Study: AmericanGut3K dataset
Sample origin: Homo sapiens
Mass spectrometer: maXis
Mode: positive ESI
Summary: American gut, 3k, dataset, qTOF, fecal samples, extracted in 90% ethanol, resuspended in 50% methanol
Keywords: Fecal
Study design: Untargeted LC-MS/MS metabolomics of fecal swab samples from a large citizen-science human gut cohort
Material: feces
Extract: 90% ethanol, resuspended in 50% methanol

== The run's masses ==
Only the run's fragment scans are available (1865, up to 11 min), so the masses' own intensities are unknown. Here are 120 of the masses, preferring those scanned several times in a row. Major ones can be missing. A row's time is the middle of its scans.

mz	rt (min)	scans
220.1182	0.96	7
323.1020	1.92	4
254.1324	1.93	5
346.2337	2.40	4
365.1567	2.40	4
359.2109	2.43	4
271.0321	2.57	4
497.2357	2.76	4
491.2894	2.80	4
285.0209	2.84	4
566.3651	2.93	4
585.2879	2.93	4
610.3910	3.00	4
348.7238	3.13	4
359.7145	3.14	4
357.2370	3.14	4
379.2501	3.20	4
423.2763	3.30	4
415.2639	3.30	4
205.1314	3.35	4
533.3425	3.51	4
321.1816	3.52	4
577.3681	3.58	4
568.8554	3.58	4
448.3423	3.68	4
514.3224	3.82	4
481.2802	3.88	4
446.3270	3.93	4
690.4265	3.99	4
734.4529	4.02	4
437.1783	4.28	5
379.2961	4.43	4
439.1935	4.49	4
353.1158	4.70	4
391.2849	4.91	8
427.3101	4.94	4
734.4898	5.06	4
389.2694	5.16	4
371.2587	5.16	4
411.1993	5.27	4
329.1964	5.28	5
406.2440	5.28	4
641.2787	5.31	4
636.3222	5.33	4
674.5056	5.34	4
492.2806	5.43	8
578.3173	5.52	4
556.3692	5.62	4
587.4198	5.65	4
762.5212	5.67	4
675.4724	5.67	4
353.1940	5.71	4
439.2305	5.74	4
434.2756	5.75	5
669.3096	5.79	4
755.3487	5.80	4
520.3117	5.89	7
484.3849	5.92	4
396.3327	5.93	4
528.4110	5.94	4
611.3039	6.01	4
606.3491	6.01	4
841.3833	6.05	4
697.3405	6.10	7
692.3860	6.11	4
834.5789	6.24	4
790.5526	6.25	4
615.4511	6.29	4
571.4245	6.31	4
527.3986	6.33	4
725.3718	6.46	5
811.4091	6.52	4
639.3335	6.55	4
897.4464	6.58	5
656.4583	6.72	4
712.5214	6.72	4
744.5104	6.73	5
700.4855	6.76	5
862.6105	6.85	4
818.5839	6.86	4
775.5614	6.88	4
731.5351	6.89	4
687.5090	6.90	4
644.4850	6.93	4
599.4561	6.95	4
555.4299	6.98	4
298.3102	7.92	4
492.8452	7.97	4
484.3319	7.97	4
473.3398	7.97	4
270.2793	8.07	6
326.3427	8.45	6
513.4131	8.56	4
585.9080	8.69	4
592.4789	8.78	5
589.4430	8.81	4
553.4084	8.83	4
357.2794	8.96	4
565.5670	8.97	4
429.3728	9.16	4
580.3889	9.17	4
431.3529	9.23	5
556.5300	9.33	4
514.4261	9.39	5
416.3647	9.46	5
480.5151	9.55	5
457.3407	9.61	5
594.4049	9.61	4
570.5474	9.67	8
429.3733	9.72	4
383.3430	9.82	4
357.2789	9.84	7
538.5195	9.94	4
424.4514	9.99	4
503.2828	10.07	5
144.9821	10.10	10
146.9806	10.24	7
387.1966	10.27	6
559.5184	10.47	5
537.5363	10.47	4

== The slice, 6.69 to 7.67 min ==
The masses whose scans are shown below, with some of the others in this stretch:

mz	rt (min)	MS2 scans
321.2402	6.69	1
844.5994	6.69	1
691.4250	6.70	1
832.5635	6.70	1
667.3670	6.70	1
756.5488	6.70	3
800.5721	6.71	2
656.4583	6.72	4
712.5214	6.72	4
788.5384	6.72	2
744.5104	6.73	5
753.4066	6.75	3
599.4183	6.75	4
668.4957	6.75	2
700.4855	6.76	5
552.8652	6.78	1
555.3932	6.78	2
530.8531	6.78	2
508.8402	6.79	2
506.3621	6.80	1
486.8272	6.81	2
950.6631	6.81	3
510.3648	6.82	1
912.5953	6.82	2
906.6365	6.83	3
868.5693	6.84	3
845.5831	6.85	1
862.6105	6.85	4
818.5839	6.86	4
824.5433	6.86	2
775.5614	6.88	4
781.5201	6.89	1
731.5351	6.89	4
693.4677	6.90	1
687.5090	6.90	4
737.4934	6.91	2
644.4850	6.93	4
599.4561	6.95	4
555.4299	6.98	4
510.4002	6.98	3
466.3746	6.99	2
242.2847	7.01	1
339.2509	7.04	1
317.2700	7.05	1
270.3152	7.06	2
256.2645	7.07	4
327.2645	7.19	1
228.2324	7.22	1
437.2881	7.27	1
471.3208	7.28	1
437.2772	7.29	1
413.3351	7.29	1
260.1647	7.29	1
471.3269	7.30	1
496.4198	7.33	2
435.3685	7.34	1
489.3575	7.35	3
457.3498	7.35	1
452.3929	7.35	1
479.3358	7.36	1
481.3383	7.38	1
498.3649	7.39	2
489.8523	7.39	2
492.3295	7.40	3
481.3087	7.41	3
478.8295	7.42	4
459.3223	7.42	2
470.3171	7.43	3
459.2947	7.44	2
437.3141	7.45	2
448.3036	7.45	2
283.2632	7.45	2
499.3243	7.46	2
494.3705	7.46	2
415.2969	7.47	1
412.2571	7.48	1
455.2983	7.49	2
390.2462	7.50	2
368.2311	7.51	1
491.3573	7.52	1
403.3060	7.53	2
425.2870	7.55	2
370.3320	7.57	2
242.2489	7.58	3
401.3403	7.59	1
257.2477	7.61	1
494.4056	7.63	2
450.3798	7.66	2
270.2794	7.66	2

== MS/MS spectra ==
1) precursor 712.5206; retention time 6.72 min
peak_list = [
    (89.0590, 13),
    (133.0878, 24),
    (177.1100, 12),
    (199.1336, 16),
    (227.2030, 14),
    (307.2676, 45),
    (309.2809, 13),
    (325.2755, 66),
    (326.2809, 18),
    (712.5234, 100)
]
Best ion formula, uncertain: C36H74NO12+.
Peak formulas, by exact mass: 712.5234 C36H74NO12+ precursor | 325.2755 C23H35N+• | 199.1336 C11H19O3+ | 89.0590 C4H9O2+

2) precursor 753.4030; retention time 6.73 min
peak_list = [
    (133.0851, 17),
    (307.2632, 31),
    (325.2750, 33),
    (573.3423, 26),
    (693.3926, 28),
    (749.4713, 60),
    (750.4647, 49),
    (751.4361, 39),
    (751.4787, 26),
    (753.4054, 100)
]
Formula: undetermined. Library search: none.

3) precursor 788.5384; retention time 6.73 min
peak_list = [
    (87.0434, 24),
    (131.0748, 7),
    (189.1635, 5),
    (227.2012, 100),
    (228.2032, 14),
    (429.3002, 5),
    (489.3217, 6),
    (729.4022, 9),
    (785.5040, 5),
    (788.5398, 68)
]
Tentatively CCCCCCCCCCCC(=O)OCCOCCOCCOCCOCCOCCOCCOCCOCCOCCOCCOCCOC(C)=O or a related isomer (C38H74O15, [M+NH4]+). Likely class: Fatty Acyls.
Peak formulas, by exact mass: 788.5398 C38H78NO15+ precursor | 429.3002 C27H41O4+ | 227.2012 C14H27O2+ | 189.1635 C14H21+ | 87.0434 C4H7O2+

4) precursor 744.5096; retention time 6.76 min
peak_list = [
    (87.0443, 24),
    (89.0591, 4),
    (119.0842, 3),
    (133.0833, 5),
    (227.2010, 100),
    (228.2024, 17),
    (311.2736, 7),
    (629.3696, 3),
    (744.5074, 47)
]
Tentatively CCCCCCCCCCCC(=O)OCCOCCOCCOCCOCCOCCOCCOCCOCCOCCOCCOC(C)=O or a related isomer (C36H70O14, [M+NH4]+). Likely class: Fatty Acyls.
Peak formulas, by exact mass: 744.5074 C36H74NO14+ precursor | 311.2736 C23H35+ | 227.2010 C14H27O2+ | 87.0443 C4H7O2+

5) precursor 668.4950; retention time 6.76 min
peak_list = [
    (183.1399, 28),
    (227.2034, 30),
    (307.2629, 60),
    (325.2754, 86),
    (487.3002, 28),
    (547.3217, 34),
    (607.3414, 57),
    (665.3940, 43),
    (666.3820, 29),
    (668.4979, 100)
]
Best ion formula, uncertain: C34H70NO11+. This spectrum alone may not be enough to confirm it.

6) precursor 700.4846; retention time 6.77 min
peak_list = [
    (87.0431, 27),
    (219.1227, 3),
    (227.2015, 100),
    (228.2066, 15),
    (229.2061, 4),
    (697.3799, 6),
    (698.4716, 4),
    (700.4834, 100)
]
Likely CCCCCCCCCCCC(=O)OCCOCCOCCOCCOCCOCCOCCOCCOCCOCCOC(C)=O or a close isomer (C34H66O13, [M+NH4]+). Likely class: Fatty Acyls.
Peak formulas, by exact mass: 700.4834 C34H70NO13+ precursor | 227.2015 C14H27O2+ | 87.0431 C4H7O2+

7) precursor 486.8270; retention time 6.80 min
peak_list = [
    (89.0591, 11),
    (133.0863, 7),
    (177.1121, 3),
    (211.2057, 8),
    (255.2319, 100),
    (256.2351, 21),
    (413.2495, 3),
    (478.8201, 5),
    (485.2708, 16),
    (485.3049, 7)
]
Low-mass fragments fit 133.0863 C6H13O3+, 89.0591 C4H9O2+. Formula: undetermined. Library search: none.

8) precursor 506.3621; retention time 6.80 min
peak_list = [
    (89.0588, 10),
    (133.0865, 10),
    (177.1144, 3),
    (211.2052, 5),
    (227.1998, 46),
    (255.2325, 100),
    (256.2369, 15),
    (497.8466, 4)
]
Low-mass fragments fit 133.0865 C6H13O3+, 89.0588 C4H9O2+. Formula: undetermined. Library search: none.

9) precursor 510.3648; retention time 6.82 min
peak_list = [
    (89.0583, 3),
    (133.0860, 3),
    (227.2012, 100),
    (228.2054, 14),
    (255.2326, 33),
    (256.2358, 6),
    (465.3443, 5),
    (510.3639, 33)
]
Best ion formula, uncertain: C25H52NO9+.
Peak formulas, by exact mass: 510.3639 C25H52NO9+ precursor | 255.2326 C16H31O2+ | 227.2012 C14H27O2+
Structure candidates for C25H48O9 [M+NH4]+, most likely first: CCCCCCCCCCCC(=O)OCCOCCOCCOCCOCCOCC(=O)OC 0.42 | CCCCCCCCCCCC(=O)OCCOCCOCCOCCOCCOCCC(=O)O 0.12 | something else 0.46

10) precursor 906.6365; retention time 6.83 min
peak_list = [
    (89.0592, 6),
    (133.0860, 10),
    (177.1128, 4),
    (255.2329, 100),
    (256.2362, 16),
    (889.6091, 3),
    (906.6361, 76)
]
Likely CCCCCCCCCCCCCC(=O)OCCOCCOCCOCCOCCOCCOCCOCCOCCOCCOCCOCCOCCOCCOCCO or a close isomer (C44H88O17, [M+NH4]+). Likely class: Fatty Acyls.
Peak formulas, by exact mass: 906.6361 C44H92NO17+ precursor | 255.2329 C16H31O2+ | 133.0860 C6H13O3+ | 89.0592 C4H9O2+

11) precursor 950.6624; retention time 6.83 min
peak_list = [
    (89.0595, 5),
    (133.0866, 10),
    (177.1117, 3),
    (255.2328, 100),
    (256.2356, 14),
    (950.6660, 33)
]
Likely CCCCCCCCCCCCCC(=O)OCCOCCOCCOCCOCCOCCOCCOCCOCCOCCOCCOCCOCCOCCOCCOCCO or a close isomer (C46H92O18, [M+NH4]+). Likely class: Fatty Acyls.
Peak formulas, by exact mass: 950.6660 C46H96NO18+ precursor | 255.2328 C16H31O2+ | 133.0866 C6H13O3+ | 89.0595 C4H9O2+

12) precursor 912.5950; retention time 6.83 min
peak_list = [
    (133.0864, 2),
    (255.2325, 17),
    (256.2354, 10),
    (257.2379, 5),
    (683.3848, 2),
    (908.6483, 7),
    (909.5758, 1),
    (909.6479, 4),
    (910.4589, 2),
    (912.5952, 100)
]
Best ion formula, uncertain: C49H87NO12P+. This scan alone may not settle the call.

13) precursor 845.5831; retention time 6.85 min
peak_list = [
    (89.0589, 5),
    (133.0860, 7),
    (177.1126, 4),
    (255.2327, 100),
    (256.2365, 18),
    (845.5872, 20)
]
Tentatively CCCCCCCCCCCCCC(=O)OCCOCCOCCOCCOCCOCCOCCOCCOCCOCCOCCOCCOCCOCCO or a related isomer (C42H84O16, [M+H]+).
Peak formulas, by exact mass: 845.5872 C42H85O16+ precursor | 255.2327 C16H31O2+ | 177.1126 C8H17O4+ | 133.0860 C6H13O3+ | 89.0589 C4H9O2+

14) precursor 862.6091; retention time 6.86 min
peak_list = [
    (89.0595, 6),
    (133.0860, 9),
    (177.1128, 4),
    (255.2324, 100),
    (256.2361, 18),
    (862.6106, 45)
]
Appears at about the same time as scan 13, and the two masses fit one molecule, C42H84O16, as [M+H]+ there and [M+NH4]+ here. Likely CCCCCCCCCCCCCC(=O)OCCOCCOCCOCCOCCOCCOCCOCCOCCOCCOCCOCCOCCOCCO or a close isomer (C42H84O16, [M+NH4]+). Likely class: Fatty Acyls.
Peak formulas, by exact mass: 862.6106 C42H88NO16+ precursor | 255.2324 C16H31O2+ | 177.1128 C8H17O4+ | 133.0860 C6H13O3+ | 89.0595 C4H9O2+

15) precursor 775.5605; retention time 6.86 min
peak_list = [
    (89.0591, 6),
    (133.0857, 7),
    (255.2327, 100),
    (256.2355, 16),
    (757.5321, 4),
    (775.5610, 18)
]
Best ion formula, uncertain: C39H81O14+. What was isolated is the M+2 isotope of that ion.

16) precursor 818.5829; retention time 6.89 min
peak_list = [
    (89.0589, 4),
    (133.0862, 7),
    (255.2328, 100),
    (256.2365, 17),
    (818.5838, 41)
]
Likely CCCCCCCCCCCCCC(=O)OCCOCCOCCOCCOCCOCCOCCOCCOCCOCCOCCOCCOCCO or a close isomer (C40H80O15, [M+NH4]+). Likely class: Fatty Acyls.
Peak formulas, by exact mass: 818.5838 C40H84NO15+ precursor | 255.2328 C16H31O2+ | 133.0862 C6H13O3+ | 89.0589 C4H9O2+

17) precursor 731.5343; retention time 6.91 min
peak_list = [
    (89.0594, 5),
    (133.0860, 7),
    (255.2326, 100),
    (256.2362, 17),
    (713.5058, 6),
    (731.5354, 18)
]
Best ion formula, uncertain: C37H77O13+. What was isolated is the M+2 isotope of that ion.

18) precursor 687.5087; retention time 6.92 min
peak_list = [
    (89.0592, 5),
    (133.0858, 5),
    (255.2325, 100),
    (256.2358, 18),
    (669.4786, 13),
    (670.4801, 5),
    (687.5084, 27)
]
Ion C35H73O12+, likely [M+H]+ of C35H72O12; structure open. Likely class: Organooxygen compounds. What was isolated is the M+2 isotope of that ion.

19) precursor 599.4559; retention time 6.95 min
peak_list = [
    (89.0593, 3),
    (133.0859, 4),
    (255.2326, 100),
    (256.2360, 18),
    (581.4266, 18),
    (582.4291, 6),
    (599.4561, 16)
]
Best ion formula, uncertain: C31H65O10+. What was isolated is the M+2 isotope of that ion.

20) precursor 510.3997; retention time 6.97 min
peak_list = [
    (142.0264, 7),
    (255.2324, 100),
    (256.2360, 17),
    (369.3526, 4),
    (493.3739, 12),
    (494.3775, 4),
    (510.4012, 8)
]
Tentatively CCCCCCCCCCCCCC(=O)OCCOCCOCCOCCOCCOCCO or a related isomer (C26H52O8, [M+NH4]+). Likely class: Fatty Acyls.
Peak formulas, by exact mass: 510.4012 C26H56NO8+ precursor | 493.3739 C26H53O8+ (loss of NH3) | 255.2324 C16H31O2+

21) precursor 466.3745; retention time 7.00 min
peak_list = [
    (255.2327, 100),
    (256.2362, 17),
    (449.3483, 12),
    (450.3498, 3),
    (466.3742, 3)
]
Tentatively CCCCCCCCCCCCCC(=O)OCCOCCOCCOCCOCCO or a related isomer (C24H48O7, [M+NH4]+). Likely class: Fatty Acyls.
Peak formulas, by exact mass: 466.3742 C24H52NO7+ precursor | 449.3483 C24H49O7+ (loss of NH3) | 255.2327 C16H31O2+

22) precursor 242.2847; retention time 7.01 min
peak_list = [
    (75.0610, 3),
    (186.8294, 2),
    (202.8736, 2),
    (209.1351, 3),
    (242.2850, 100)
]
Best ion formula, uncertain: C16H36N+.

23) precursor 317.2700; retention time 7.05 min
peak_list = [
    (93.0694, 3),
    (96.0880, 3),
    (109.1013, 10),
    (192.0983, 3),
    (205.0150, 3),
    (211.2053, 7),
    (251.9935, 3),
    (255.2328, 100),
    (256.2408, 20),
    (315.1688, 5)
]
Best ion formula, uncertain: C18H37O4+. This scan alone may not settle the call.
Peak formulas, by exact mass: 255.2328 C16H31O2+ (loss of C2H6O2) | 211.2053 C14H27O+ | 109.1013 C8H13+
Structure candidates for C18H36O4 [M+H]+, most likely first: 2-(2-hydroxyethoxy)ethyl tetradecanoate, CCCCCCCCCCCCCC(=O)OCCOCCO 0.29 | 2-[12-(1,3-dioxolan-2-yl)-2-methyldodecan-2-yl]oxyethanol, CC(C)(CCCCCCCCCCC1OCCO1)OCCO 0.03 | something else 0.68

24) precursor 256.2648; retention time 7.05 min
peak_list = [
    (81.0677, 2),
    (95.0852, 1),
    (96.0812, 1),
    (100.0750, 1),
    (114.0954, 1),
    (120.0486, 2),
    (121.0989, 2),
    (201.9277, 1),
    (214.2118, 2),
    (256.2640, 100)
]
Best ion formula, uncertain: C16H34NO+. This scan alone may not settle the call.

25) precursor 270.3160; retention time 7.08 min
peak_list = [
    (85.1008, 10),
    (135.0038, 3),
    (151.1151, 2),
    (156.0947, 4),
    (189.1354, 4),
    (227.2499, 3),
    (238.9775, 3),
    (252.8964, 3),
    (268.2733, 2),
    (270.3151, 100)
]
Composition C18H40N+; not identified further.

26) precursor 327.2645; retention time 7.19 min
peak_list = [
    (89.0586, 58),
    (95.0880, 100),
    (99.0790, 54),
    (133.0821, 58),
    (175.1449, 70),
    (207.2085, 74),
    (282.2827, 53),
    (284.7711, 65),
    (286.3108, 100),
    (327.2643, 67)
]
Best ion formula, uncertain: C21H36NaO+. Another ion of the same compound would help confirm this.

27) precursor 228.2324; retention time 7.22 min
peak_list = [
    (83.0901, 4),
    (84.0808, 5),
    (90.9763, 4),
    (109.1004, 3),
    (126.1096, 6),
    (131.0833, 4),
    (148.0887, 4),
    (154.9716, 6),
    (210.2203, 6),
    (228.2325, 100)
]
Best ion formula, uncertain: C14H30NO+.

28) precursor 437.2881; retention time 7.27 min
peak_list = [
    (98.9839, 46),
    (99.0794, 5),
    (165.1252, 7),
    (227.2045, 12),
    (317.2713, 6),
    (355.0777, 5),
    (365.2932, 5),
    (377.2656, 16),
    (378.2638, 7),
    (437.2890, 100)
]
Best ion formula, uncertain: C23H42NaO6+. This scan alone may not settle the call.
Peak formulas, by exact mass: 437.2890 C23H42NaO6+ precursor | 377.2656 C21H38NaO4+ (loss of C2H4O2) | 165.1252 C9H18NaO+ | 99.0794 C6H11O+

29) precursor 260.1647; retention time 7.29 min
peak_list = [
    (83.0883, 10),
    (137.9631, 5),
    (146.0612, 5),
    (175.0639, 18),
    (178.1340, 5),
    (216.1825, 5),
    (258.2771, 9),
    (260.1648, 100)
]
Best ion formula, uncertain: C16H22NO2+. This scan alone may not settle the call.

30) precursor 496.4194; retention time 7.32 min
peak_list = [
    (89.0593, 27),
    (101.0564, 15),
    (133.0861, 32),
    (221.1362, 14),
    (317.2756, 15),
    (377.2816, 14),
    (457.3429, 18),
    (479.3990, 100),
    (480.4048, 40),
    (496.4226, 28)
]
Best ion formula, uncertain: C26H58NO7+. This scan alone may not settle the call.

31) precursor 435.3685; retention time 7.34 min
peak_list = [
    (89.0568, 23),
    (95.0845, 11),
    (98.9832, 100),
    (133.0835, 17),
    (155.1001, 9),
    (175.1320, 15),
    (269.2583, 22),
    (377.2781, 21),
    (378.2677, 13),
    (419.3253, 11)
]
Composition C24H51O6+; not identified further. This scan alone may not settle the call. Much of the strong signal is not assigned to this ion.

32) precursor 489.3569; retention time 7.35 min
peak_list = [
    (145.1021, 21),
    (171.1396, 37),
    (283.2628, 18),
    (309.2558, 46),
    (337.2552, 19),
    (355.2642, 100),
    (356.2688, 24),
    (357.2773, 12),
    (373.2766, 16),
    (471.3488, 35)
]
Tentatively CC(CCC(=O)OCCCCC(O)CO)C1CCC2C3CCC4CC(O)CCC4(C)C3CC(=O)C12C or a related isomer (C30H50O6, [M+H-H2O]+). Likely class: Steroids and steroid derivatives.
Peak formulas, by exact mass: 471.3488 C30H47O4+ (loss of H2O) | 357.2773 C24H37O2+ | 355.2642 C24H35O2+ | 309.2558 C23H33+ | 283.2628 C18H35O2+
Structure candidates for C30H50O6 [M+H-H2O]+, most likely first: CC(CCC(=O)OCCCCC(O)CO)C1CCC2C3CCC4CC(O)CCC4(C)C3CC(=O)C12C 0.43 | CC(CCC(=O)OC(CO)CCCCO)C1CCC2C3CCC4CC(O)CCC4(C)C3CC(=O)C12C 0.33 | something else 0.24

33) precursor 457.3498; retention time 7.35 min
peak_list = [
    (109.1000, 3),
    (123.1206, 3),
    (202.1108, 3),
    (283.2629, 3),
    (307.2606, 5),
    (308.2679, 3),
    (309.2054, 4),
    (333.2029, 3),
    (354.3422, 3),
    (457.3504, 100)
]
Best ion formula, uncertain: C26H49O6+. This scan alone may not settle the call.

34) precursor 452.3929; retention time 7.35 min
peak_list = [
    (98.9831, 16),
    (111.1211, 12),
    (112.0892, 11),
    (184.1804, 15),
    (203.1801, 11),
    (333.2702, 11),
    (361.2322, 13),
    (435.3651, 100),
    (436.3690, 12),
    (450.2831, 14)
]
Best ion formula, uncertain: C24H54NO6+. This scan alone may not settle the call.

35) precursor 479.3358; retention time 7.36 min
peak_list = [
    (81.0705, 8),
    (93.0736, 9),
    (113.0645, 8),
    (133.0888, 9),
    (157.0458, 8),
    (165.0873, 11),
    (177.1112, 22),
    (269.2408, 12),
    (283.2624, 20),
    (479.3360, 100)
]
Best ion formula, uncertain: C28H47O6+. This scan alone may not settle the call.

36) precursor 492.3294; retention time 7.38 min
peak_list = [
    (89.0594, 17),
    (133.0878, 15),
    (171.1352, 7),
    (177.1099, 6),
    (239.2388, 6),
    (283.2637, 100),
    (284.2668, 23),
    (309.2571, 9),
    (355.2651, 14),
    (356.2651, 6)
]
Best ion formula, uncertain: C28H46NO6+. This scan alone may not settle the call.
Peak formulas, by exact mass: 309.2571 C23H33+ | 283.2637 C18H35O2+

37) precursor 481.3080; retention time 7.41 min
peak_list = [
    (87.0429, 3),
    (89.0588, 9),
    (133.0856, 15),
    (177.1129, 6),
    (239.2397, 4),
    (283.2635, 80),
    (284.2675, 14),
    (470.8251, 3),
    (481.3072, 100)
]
Best ion formula, uncertain: C29H46KO3+. Another ion of the same compound would help confirm this.
Peak formulas, by exact mass: 481.3072 C29H46KO3+ precursor | 283.2635 C18H35O2+

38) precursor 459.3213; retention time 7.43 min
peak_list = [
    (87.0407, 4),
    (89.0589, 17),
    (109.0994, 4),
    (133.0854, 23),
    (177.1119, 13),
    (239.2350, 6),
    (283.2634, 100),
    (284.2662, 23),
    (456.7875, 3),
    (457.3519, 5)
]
Best ion formula, uncertain: C27H43N2O4+. This scan alone may not settle the call.
Peak formulas, by exact mass: 283.2634 C18H35O2+ | 239.2350 C16H31O+

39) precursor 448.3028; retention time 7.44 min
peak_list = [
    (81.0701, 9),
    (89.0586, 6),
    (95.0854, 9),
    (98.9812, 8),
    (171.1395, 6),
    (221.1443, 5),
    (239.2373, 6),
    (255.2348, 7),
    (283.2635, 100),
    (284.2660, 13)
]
Best ion formula, uncertain: C26H42NO5+. This scan alone may not settle the call.
Peak formulas, by exact mass: 283.2635 C18H35O2+ | 239.2373 C16H31O+ | 95.0854 C7H11+ | 81.0701 C6H9+

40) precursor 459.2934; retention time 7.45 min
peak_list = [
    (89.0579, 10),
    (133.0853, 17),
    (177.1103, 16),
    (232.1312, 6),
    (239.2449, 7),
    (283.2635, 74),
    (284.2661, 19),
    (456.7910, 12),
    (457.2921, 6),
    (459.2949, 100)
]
Best ion formula, uncertain: C24H43O8+. This scan alone may not settle the call.
Peak formulas, by exact mass: 459.2949 C24H43O8+ precursor | 283.2635 C18H35O2+ | 133.0853 C6H13O3+

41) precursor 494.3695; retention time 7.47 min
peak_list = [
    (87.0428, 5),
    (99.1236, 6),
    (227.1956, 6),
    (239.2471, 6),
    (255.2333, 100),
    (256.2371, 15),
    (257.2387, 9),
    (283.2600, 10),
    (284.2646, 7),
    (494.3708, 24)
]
Best ion formula, uncertain: C29H52NO3S+. This scan alone may not settle the call.

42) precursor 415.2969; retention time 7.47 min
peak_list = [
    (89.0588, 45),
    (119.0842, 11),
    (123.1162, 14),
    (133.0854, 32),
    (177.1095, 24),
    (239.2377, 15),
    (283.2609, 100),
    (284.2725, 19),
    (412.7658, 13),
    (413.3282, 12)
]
Low-mass fragments fit 123.1162 C9H15+, 89.0588 C4H9O2+. Often a marker: 89.0588 (polyethylene glycol unit); isomers are possible. Formula: undetermined. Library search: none.

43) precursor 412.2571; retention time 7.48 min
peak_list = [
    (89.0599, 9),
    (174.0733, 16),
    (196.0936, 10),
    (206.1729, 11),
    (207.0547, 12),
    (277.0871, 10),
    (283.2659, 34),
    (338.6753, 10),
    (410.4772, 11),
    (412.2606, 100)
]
Low-mass fragments fit 89.0599 C4H9O2+. Often a marker: 89.0599 (polyethylene glycol unit); isomers are possible. Formula: undetermined. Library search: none.

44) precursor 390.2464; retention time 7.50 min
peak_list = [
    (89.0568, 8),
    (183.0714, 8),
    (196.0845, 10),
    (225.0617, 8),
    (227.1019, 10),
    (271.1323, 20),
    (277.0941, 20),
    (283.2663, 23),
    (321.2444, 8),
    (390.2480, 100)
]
Best ion formula, uncertain: C23H36NO2S+. This scan alone may not settle the call.

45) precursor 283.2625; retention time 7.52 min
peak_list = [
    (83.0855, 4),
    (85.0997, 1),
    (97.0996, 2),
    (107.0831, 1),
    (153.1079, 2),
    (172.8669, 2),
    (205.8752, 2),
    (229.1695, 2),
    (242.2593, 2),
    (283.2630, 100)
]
Best ion formula, uncertain: C18H35O2+.

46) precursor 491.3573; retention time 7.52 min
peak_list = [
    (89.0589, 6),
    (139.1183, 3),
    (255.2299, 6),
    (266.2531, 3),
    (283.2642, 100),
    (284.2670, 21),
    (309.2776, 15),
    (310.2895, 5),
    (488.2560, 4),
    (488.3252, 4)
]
Likely CCCCCCCCCCCCCCCC(=O)OCCOCCOCCOCCOCC(=O)O or a close isomer (C26H50O8, [M+H]+). Likely class: Carboxylic acids and derivatives.
Peak formulas, by exact mass: 309.2776 C20H37O2+ | 283.2642 C18H35O2+ | 255.2299 C16H31O2+ | 89.0589 C4H9O2+

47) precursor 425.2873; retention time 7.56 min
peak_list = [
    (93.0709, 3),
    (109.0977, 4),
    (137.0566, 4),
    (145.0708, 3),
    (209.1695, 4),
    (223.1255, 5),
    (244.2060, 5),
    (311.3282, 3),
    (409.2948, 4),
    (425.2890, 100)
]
Best ion formula, uncertain: C22H42NaO6+. This scan alone may not settle the call.

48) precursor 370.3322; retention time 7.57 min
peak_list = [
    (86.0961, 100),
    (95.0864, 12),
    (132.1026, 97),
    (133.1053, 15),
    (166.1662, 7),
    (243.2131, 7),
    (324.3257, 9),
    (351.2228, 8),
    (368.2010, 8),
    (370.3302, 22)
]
Composition C22H44NO3+; not identified further. This scan alone may not settle the call.
Peak formulas, by exact mass: 370.3302 C22H44NO3+ precursor | 324.3257 C21H42NO+ (loss of CH2O2) | 132.1026 C6H14NO2+ | 86.0961 C5H12N+

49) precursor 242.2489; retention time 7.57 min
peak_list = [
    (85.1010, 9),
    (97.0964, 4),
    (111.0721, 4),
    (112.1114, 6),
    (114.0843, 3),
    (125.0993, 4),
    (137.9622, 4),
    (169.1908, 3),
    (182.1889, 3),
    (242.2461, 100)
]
Composition C15H32NO+; not identified further. This scan alone may not settle the call.

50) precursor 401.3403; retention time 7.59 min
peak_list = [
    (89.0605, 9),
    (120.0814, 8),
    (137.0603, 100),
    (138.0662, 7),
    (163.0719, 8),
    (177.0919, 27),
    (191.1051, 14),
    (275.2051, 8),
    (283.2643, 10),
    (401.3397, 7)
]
Best ion formula, uncertain: C27H45O2+.
Peak formulas, by exact mass: 401.3397 C27H45O2+ precursor | 283.2643 C18H35O2+ | 191.1051 C12H15O2+ | 137.0603 C8H9O2+
Structure candidates for C27H44O2 [M+H]+, most likely first: CC(=CCCC(C)CCCC1(C)CCc2cc(O)cc(C)c2O1)CCCC(C)C 0.14 | CC(=CCCC1(C)CCc2cc(O)cc(C)c2O1)CCCC(C)CCCC(C)C 0.10 | CC(C)=CCCC(C)CCCC(C)CCCC1(C)CCc2cc(O)cc(C)c2O1 0.07 | Cc1cc(O)cc2c1OC(C)(C=CCC(C)CCCC(C)CCCC(C)C)CC2 0.04 | something else 0.65

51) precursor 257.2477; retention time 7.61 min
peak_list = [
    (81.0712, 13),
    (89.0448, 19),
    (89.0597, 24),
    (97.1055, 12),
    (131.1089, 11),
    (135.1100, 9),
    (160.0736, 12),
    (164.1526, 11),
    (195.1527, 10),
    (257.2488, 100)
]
Ion C16H33O2+, likely [M+H]+ of C16H32O2; structure open.

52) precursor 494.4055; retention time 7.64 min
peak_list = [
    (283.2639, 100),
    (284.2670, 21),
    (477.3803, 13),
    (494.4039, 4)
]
Composition C26H56NO7+; not identified further. Much of the strong signal is not assigned to this ion.

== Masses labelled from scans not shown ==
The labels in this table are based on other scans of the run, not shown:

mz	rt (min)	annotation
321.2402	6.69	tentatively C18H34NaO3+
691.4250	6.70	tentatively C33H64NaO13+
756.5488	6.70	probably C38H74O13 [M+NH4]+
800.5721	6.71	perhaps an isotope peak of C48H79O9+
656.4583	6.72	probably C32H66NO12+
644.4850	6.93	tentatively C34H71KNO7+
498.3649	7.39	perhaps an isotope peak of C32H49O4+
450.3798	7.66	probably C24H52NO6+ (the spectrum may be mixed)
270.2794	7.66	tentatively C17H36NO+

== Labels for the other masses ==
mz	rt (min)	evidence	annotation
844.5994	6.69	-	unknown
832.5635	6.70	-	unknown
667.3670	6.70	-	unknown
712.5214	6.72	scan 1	tentatively C36H74NO12+
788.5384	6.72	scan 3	tentatively CCCCCCCCCCCC(=O)OCCOCCOCCOCCOCCOCCOCCOCCOCCOCCOCCOCCOC(C)=O or an isomer, C38H74O15 [M+NH4]+, usually a lab contaminant
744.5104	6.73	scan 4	tentatively CCCCCCCCCCCC(=O)OCCOCCOCCOCCOCCOCCOCCOCCOCCOCCOCCOC(C)=O or an isomer, C36H70O14 [M+NH4]+, usually a lab contaminant
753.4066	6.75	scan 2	unknown
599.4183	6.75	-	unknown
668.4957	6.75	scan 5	tentatively C34H70NO11+
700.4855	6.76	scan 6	likely CCCCCCCCCCCC(=O)OCCOCCOCCOCCOCCOCCOCCOCCOCCOCCOC(C)=O or an isomer, C34H66O13 [M+NH4]+, usually a lab contaminant
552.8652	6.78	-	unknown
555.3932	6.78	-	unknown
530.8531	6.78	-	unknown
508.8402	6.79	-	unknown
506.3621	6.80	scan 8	unknown
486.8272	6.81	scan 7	unknown
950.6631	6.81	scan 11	likely CCCCCCCCCCCCCC(=O)OCCOCCOCCOCCOCCOCCOCCOCCOCCOCCOCCOCCOCCOCCOCCOCCO or an isomer, C46H92O18 [M+NH4]+, usually a lab contaminant
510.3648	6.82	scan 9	tentatively C25H52NO9+
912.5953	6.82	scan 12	tentatively C49H87NO12P+
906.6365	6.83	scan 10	likely CCCCCCCCCCCCCC(=O)OCCOCCOCCOCCOCCOCCOCCOCCOCCOCCOCCOCCOCCOCCOCCO or an isomer, C44H88O17 [M+NH4]+, usually a lab contaminant
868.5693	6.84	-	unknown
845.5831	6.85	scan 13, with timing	probably [M+H]+ of the molecule that gives 862.6105 (C42H84O16), usually a lab contaminant
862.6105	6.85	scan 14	likely CCCCCCCCCCCCCC(=O)OCCOCCOCCOCCOCCOCCOCCOCCOCCOCCOCCOCCOCCOCCO or an isomer, C42H84O16 [M+NH4]+, usually a lab contaminant
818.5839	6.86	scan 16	likely CCCCCCCCCCCCCC(=O)OCCOCCOCCOCCOCCOCCOCCOCCOCCOCCOCCOCCOCCO or an isomer, C40H80O15 [M+NH4]+, usually a lab contaminant
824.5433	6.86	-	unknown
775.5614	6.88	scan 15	perhaps an isotope peak of C39H81O14+
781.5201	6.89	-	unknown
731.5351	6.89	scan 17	perhaps an isotope peak of C37H77O13+
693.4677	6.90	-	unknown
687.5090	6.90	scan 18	perhaps an isotope peak of C35H73O12+
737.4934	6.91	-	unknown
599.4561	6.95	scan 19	perhaps an isotope peak of C31H65O10+
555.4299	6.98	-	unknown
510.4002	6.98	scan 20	tentatively CCCCCCCCCCCCCC(=O)OCCOCCOCCOCCOCCOCCO or an isomer, C26H52O8 [M+NH4]+, usually a lab contaminant
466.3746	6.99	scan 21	tentatively CCCCCCCCCCCCCC(=O)OCCOCCOCCOCCOCCO or an isomer, C24H48O7 [M+NH4]+, usually a lab contaminant
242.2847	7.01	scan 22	tentatively C16H36N+
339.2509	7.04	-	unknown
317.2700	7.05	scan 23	tentatively C18H37O4+
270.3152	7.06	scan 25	probably C18H40N+
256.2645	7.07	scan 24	tentatively C16H34NO+
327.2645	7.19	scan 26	tentatively C21H36NaO+
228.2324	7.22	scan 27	tentatively C14H30NO+
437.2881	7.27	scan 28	tentatively C23H42NaO6+
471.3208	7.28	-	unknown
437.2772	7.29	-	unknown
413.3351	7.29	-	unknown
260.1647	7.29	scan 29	tentatively C16H22NO2+
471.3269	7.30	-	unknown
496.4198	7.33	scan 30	tentatively C26H58NO7+
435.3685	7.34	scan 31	probably C24H51O6+ (the spectrum may be mixed)
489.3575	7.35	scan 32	tentatively CC(CCC(=O)OCCCCC(O)CO)C1CCC2C3CCC4CC(O)CCC4(C)C3CC(=O)C12C or an isomer, C30H50O6 [M+H-H2O]+
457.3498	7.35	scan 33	tentatively C26H49O6+
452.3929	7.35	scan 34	tentatively C24H54NO6+
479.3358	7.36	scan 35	tentatively C28H47O6+
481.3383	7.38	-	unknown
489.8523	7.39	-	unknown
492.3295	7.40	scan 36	tentatively C28H46NO6+
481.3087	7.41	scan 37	tentatively C29H46KO3+
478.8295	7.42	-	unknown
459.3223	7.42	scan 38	tentatively C27H43N2O4+
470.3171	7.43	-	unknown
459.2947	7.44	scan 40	tentatively C24H43O8+
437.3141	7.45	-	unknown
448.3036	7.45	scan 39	tentatively C26H42NO5+
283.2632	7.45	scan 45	tentatively C18H35O2+
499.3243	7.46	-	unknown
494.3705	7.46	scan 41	tentatively C29H52NO3S+
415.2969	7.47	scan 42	unknown
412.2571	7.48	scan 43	unknown
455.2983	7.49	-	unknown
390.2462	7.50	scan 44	tentatively C23H36NO2S+
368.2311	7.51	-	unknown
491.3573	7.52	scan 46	likely CCCCCCCCCCCCCCCC(=O)OCCOCCOCCOCCOCC(=O)O or an isomer, C26H50O8 [M+H]+, usually a lab contaminant
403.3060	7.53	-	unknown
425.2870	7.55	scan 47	tentatively C22H42NaO6+
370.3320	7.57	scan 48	probably C22H44NO3+
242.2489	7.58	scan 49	probably C15H32NO+
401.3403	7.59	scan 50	tentatively C27H45O2+
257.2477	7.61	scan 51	probably C16H32O2 [M+H]+
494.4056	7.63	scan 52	probably C26H56NO7+ (the spectrum may be mixed)

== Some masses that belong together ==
- At 6.85 min, 2 masses probably come from one molecule, likely CCCCCCCCCCCCCC(=O)OCCOCCOCCOCCOCCOCCOCCOCCOCCOCCOCCOCCOCCOCCO or an isomer (C42H84O16), usually a lab contaminant: 862.6105 [M+NH4]+ and 845.5831 [M+H]+.